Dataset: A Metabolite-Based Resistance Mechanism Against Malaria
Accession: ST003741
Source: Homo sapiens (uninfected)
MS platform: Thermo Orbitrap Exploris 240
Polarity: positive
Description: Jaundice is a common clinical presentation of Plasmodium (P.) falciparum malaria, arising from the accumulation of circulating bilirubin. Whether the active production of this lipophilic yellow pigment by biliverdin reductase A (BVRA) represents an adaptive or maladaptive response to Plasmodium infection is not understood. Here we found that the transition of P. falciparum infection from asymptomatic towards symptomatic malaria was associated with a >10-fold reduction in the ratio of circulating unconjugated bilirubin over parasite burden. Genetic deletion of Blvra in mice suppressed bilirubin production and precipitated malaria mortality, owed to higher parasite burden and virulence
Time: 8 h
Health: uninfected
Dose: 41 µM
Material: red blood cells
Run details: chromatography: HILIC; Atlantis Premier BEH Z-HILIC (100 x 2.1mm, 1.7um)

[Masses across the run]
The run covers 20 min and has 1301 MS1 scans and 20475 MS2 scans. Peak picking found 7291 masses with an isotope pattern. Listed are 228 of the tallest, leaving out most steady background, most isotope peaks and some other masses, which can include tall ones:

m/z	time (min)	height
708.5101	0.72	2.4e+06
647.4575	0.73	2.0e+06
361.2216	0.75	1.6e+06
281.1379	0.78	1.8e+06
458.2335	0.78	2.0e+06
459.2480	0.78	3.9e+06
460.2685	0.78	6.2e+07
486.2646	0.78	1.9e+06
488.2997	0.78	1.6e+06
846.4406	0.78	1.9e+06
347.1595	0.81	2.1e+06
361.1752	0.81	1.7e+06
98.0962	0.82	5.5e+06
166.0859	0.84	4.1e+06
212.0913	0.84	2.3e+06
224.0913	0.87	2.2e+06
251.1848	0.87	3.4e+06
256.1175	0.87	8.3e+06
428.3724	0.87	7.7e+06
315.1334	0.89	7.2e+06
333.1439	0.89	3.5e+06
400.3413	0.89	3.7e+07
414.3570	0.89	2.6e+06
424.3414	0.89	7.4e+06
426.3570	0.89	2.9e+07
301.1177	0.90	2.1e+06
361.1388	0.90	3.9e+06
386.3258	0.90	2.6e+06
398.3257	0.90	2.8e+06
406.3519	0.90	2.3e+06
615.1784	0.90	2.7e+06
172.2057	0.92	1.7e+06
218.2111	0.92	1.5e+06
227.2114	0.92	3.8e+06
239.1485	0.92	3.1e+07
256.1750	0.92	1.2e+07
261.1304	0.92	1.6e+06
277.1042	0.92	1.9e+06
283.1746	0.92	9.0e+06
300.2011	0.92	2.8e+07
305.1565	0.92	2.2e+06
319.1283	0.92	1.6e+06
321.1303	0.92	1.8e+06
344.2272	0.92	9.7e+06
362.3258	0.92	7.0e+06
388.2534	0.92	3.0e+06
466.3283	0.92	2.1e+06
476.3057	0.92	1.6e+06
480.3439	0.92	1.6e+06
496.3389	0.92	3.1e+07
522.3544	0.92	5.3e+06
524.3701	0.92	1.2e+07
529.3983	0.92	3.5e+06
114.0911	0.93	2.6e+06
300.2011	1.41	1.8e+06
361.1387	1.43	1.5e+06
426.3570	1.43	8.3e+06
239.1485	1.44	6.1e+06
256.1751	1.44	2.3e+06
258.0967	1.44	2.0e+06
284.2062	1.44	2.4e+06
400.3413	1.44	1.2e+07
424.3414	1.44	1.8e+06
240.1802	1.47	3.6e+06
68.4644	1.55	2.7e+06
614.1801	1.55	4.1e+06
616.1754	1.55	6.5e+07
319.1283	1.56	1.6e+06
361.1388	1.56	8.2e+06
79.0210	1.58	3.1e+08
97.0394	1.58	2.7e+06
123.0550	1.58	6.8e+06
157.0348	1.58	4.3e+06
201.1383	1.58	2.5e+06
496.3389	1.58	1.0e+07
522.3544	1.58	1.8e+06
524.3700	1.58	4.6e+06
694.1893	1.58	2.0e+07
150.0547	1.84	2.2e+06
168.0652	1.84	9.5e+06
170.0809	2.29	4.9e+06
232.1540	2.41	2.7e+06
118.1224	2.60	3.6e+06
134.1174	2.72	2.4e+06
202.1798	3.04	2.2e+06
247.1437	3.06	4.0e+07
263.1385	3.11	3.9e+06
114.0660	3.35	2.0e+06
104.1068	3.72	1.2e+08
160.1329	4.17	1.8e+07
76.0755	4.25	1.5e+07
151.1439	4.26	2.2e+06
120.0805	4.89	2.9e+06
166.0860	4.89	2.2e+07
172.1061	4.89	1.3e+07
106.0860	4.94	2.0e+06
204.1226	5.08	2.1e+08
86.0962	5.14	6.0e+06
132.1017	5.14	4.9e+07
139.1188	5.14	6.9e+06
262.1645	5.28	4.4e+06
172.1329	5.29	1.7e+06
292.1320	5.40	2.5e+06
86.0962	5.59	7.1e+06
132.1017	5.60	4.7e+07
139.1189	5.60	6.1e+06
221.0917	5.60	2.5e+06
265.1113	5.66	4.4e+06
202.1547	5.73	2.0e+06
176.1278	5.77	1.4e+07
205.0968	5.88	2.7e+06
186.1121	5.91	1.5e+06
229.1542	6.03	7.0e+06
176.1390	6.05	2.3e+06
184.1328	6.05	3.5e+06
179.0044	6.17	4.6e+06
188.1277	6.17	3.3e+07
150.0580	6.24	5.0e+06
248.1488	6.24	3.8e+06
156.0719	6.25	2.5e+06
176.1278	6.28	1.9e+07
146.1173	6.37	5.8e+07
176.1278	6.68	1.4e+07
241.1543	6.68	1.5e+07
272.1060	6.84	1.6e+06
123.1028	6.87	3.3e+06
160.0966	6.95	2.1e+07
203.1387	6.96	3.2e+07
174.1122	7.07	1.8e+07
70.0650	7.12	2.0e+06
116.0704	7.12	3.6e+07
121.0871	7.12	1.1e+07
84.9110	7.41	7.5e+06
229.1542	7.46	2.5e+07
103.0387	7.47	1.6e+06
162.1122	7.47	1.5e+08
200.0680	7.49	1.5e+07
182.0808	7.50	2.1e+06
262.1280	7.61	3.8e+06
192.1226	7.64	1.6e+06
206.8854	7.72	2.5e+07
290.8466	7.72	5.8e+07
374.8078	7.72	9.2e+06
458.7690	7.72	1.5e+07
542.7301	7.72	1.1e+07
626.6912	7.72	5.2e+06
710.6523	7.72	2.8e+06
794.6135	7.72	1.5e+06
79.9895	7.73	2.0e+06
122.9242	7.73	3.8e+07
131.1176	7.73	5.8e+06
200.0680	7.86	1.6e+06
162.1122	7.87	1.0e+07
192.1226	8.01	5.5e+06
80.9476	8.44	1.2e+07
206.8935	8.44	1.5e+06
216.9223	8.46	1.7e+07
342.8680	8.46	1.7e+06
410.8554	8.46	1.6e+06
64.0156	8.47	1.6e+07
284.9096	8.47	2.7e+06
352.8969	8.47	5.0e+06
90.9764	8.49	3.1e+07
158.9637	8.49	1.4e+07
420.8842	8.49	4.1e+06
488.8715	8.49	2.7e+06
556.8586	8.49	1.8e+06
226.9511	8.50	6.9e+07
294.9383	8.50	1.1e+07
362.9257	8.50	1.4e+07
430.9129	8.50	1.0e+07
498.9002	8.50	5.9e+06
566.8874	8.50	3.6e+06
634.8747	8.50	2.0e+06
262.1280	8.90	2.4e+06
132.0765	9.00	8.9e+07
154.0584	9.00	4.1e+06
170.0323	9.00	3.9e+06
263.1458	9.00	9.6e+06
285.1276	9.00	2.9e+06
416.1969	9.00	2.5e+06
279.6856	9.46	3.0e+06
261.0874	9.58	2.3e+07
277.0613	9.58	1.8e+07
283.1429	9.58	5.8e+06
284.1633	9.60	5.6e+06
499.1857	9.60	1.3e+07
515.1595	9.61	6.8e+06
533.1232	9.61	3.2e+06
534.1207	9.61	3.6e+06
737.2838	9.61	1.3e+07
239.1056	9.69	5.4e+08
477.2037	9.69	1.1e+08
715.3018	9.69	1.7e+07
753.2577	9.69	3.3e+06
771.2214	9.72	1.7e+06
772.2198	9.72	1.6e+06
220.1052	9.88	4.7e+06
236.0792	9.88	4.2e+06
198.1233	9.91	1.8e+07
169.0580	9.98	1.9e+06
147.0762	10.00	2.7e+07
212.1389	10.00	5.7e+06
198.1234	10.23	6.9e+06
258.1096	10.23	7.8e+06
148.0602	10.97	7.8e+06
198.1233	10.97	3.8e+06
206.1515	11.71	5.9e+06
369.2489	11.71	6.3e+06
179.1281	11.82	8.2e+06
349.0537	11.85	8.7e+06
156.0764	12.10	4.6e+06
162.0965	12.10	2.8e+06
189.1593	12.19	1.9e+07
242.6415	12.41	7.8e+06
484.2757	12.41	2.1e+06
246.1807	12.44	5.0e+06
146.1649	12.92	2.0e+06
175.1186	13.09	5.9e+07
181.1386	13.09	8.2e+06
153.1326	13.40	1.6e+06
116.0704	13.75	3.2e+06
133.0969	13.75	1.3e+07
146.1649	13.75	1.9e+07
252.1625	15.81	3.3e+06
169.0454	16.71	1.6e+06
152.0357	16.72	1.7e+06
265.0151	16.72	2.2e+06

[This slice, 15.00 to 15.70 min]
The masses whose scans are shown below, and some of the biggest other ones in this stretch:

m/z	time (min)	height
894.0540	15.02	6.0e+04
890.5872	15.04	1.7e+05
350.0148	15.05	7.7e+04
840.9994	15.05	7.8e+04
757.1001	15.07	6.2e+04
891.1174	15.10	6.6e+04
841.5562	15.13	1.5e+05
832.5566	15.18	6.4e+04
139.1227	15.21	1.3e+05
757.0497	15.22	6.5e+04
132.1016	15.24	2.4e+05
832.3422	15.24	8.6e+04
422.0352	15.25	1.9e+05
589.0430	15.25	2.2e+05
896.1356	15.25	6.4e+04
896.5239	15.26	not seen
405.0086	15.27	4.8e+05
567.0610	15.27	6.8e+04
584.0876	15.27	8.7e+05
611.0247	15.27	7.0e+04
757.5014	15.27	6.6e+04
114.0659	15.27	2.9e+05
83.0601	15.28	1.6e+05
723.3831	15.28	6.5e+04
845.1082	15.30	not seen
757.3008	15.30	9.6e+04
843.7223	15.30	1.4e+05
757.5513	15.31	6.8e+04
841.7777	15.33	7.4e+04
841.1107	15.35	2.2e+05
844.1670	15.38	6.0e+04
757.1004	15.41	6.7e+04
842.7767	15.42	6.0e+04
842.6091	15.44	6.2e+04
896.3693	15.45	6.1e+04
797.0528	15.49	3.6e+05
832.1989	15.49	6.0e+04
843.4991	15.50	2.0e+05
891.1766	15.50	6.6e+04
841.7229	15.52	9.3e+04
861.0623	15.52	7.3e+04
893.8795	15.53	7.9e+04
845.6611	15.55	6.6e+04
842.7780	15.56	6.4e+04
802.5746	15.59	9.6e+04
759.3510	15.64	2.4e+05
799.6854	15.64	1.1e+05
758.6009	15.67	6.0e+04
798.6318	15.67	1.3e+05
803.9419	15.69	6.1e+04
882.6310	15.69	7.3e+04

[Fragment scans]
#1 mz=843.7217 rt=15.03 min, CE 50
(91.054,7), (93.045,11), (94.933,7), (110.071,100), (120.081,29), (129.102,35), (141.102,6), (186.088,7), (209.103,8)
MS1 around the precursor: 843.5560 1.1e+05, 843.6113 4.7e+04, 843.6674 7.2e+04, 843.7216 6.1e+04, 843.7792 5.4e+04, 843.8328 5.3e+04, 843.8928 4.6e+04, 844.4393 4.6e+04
Formula: undetermined. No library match. The spectrum may be mixed.

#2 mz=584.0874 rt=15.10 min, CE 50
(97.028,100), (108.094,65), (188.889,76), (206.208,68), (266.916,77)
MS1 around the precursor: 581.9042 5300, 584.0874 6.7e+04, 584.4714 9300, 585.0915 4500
Best ion formula, uncertain: C15H28N3O17P2+. A better scan would help confirm this.
Peak assignments:
- m/z 97.028 C5H5O2+
Chance of each structure for C15H24N2O17P2 [M+NH4]+:
- O=c1ccn(C2OC(COP(=O)(O)OP(=O)(O)OC3OC(C(O)CO)C(O)C3O)C(O)C2O)c(=O)[nH]1 0.11
- Uridine diphosphate glucose, O=c1nc(O)ccn1C1OC(COP(=O)(O)OP(=O)(O)OC2OC(CO)C(O)C(O)C2O)C(O)C1O 0.04
- O=c1ccn(C2OC(COP(=O)(O)OP(=O)(O)OCC3(O)OC(CO)C(O)C3O)C(O)C2O)c(=O)[nH]1 0.04
- O=c1ccn(C2OC(COP(=O)(OC3OC(CO)C(O)C(O)C3O)OP(=O)(O)O)C(O)C2O)c(=O)[nH]1 0.03
- not listed 0.78

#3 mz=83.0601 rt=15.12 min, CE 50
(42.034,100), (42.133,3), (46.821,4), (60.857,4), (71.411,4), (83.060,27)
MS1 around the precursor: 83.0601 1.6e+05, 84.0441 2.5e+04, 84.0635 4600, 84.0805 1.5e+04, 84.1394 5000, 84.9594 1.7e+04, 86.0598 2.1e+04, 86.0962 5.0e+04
Composition C4H7N2+; not identified further. A better scan would help confirm this.
Peak assignments:
- m/z 83.060 C4H7N2+ precursor
- m/z 42.034 C2H4N+ (loss of C2H3N)

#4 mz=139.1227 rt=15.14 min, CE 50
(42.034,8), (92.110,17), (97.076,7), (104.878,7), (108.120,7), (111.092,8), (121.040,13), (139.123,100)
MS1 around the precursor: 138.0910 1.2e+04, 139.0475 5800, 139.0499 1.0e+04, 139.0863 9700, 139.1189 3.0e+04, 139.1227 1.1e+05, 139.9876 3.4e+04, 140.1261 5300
Composition C8H15N2+; not identified further. A better scan would help confirm this.

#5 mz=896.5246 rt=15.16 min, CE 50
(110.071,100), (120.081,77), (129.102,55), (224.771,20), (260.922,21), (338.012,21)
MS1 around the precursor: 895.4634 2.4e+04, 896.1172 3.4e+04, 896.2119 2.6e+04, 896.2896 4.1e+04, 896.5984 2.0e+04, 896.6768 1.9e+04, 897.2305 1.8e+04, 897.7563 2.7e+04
Formula: undetermined. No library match.

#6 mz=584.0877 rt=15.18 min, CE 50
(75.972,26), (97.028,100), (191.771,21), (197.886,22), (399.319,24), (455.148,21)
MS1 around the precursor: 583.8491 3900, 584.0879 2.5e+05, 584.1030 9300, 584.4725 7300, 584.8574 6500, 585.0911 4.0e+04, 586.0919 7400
Best ion formula, uncertain: C15H28N3O17P2+.

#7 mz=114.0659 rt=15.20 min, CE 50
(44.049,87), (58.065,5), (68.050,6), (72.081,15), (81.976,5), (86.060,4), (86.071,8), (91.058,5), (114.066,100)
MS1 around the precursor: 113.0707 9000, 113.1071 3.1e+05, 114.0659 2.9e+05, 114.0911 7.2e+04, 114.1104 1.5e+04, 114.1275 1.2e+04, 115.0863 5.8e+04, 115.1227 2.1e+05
Likely Creatinine, CN1CC(=O)NC1=N (C4H7N3O, [M+H]+). Likely class: Carboxylic acids and derivatives.
Peak assignments:
- m/z 114.066 C4H8N3O+ precursor
- m/z 86.071 C3H8N3+ (loss of CO)
- m/z 58.065 C3H8N+ (loss of CN2O)
- m/z 44.049 C2H6N+ (loss of C2H2N2O)
Chance of each structure for C4H7N3O [M+H]+:
- Creatinine, CN1CC(=O)NC1=N 0.86
- not listed 0.14

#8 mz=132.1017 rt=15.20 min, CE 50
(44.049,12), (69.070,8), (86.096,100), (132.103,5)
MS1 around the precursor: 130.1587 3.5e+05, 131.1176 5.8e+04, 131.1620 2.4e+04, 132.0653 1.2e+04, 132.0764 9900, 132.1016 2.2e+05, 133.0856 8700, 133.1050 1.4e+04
[M+H]+ of C6H13NO2; probably Leucine, CC(C)CC(N)C(=O)O or a near isomer.
Peak assignments:
- m/z 132.103 C6H14NO2+ precursor
- m/z 86.096 C5H12N+ (loss of CH2O2)
- m/z 69.070 C5H9+ (loss of CH5NO2)
- m/z 44.049 C2H6N+ (loss of C4H8O2)

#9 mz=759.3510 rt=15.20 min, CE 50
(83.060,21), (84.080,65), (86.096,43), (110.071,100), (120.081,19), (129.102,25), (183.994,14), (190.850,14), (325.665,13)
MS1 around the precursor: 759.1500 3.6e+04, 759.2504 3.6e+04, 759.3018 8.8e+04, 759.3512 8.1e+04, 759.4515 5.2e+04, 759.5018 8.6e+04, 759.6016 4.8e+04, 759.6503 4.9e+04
Formula: undetermined. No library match. The spectrum may be mixed.

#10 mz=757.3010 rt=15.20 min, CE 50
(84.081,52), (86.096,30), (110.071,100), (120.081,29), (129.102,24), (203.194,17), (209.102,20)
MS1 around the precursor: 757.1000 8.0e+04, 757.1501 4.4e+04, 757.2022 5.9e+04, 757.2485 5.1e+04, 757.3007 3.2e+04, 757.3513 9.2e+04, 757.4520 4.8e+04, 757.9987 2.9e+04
Formula: undetermined. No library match. The spectrum may be mixed.

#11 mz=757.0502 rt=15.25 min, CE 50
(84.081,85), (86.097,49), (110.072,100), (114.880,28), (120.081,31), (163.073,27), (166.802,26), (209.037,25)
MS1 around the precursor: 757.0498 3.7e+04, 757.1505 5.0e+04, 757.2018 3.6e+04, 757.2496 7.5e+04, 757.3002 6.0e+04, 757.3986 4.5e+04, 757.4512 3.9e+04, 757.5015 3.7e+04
Formula: undetermined. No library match. The spectrum may be mixed.

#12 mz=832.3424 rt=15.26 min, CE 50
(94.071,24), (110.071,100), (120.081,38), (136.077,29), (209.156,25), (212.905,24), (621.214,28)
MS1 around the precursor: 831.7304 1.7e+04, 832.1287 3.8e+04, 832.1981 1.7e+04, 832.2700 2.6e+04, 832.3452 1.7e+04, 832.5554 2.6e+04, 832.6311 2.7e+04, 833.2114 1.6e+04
Formula: undetermined. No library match. The spectrum may be mixed.

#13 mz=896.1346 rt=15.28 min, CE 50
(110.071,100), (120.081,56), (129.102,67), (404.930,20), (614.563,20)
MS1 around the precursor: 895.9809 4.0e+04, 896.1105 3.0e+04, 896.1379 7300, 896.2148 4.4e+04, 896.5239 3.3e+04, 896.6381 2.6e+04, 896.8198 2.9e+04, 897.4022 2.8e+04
Formula: undetermined. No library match. The spectrum may be mixed.

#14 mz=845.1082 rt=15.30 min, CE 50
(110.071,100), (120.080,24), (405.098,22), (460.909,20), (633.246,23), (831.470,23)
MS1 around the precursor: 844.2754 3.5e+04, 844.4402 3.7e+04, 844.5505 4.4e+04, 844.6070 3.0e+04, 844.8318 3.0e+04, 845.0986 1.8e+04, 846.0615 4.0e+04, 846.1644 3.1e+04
Formula: undetermined. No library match.

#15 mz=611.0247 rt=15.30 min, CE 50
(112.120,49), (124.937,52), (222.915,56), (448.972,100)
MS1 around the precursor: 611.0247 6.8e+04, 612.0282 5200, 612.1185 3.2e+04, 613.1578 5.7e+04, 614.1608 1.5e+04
This mass peaks at the same time as that of scan 2, and together they fit one molecule, C15H24N2O17P2, as [M+NH4]+ there and [M+2Na-H]+ here. From this scan alone: Likely inorganic or metal-containing ion.

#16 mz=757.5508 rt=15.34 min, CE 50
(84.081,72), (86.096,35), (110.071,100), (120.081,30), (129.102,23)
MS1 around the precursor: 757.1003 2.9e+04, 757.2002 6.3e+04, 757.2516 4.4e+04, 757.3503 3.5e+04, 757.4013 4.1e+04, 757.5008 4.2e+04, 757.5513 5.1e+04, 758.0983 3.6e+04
Formula: undetermined. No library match. The spectrum may be mixed.

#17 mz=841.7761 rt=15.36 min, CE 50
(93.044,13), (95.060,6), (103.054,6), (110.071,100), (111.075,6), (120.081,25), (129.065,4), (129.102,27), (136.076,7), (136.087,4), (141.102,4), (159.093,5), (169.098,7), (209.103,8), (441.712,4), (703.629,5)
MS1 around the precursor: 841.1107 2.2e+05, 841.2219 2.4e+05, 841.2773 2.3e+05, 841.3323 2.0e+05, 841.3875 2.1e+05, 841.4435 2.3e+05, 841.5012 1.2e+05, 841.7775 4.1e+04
Formula: undetermined. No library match. The spectrum may be mixed.

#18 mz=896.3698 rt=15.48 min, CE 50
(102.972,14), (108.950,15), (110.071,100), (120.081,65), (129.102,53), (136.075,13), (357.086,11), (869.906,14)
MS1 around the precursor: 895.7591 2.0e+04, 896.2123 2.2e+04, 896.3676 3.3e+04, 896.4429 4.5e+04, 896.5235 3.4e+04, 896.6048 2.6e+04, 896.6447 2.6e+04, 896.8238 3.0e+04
Formula: undetermined. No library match. The spectrum may be mixed.

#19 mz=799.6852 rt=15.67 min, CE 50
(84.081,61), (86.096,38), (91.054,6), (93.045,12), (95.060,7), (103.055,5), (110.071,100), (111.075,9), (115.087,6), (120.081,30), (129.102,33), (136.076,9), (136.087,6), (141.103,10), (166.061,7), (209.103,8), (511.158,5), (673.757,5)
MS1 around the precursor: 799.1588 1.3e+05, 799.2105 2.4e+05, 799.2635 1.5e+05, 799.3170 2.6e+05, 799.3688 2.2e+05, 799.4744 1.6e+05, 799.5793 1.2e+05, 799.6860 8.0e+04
Formula: undetermined. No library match. The spectrum may be mixed.

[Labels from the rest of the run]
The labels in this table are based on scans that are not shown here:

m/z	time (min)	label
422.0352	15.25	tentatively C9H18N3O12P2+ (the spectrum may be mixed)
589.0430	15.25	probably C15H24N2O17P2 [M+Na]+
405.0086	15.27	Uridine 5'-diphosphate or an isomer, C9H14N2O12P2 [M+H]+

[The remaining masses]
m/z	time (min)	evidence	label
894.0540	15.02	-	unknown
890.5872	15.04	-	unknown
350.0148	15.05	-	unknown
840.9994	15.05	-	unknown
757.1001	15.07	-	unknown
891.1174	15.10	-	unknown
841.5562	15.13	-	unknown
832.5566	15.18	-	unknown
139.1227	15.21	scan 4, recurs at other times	probably C8H15N2+ (perhaps background, or a peak's tail)
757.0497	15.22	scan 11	unknown
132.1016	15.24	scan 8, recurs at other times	likely Leucine or an isomer, C6H13NO2 [M+H]+ (perhaps background, or a peak's tail)
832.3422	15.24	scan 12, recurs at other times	unknown (perhaps background, or a peak's tail)
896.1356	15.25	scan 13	unknown
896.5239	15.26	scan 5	unknown
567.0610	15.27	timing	probably [M+H]+ of the molecule that gives 589.0430 (C15H24N2O17P2)
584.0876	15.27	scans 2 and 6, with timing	probably [M+NH4]+ of the molecule that gives 589.0430 (C15H24N2O17P2)
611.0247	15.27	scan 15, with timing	probably [M+2Na-H]+ of the molecule that gives 589.0430 (C15H24N2O17P2)
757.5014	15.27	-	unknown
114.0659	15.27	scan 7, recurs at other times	likely Creatinine, C4H7N3O [M+H]+ (perhaps background, or a peak's tail)
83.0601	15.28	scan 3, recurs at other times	probably C4H7N2+ (perhaps background, or a peak's tail)
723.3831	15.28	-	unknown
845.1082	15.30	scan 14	unknown
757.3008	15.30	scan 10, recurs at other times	unknown (perhaps background, or a peak's tail)
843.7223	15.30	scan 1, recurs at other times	unknown (perhaps background, or a peak's tail)
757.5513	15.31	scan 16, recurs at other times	unknown (perhaps background, or a peak's tail)
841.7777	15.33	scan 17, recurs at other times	unknown (perhaps background, or a peak's tail)
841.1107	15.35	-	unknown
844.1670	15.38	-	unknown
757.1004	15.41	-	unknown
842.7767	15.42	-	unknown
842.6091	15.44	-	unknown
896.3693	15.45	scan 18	unknown
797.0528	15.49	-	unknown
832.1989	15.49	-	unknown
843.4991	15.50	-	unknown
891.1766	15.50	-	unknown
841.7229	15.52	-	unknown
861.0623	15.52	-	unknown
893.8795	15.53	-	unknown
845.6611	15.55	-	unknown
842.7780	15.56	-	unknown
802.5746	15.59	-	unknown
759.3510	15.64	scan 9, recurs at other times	unknown (perhaps background, or a peak's tail)
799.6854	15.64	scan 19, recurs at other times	unknown (perhaps background, or a peak's tail)
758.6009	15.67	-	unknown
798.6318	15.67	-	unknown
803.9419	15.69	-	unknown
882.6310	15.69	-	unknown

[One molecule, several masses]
- At 15.25 min, 4 masses probably come from one molecule, C15H24N2O17P2: 589.0430 [M+Na]+, 567.0610 [M+H]+, 584.0876 [M+NH4]+ and 611.0247 [M+2Na-H]+.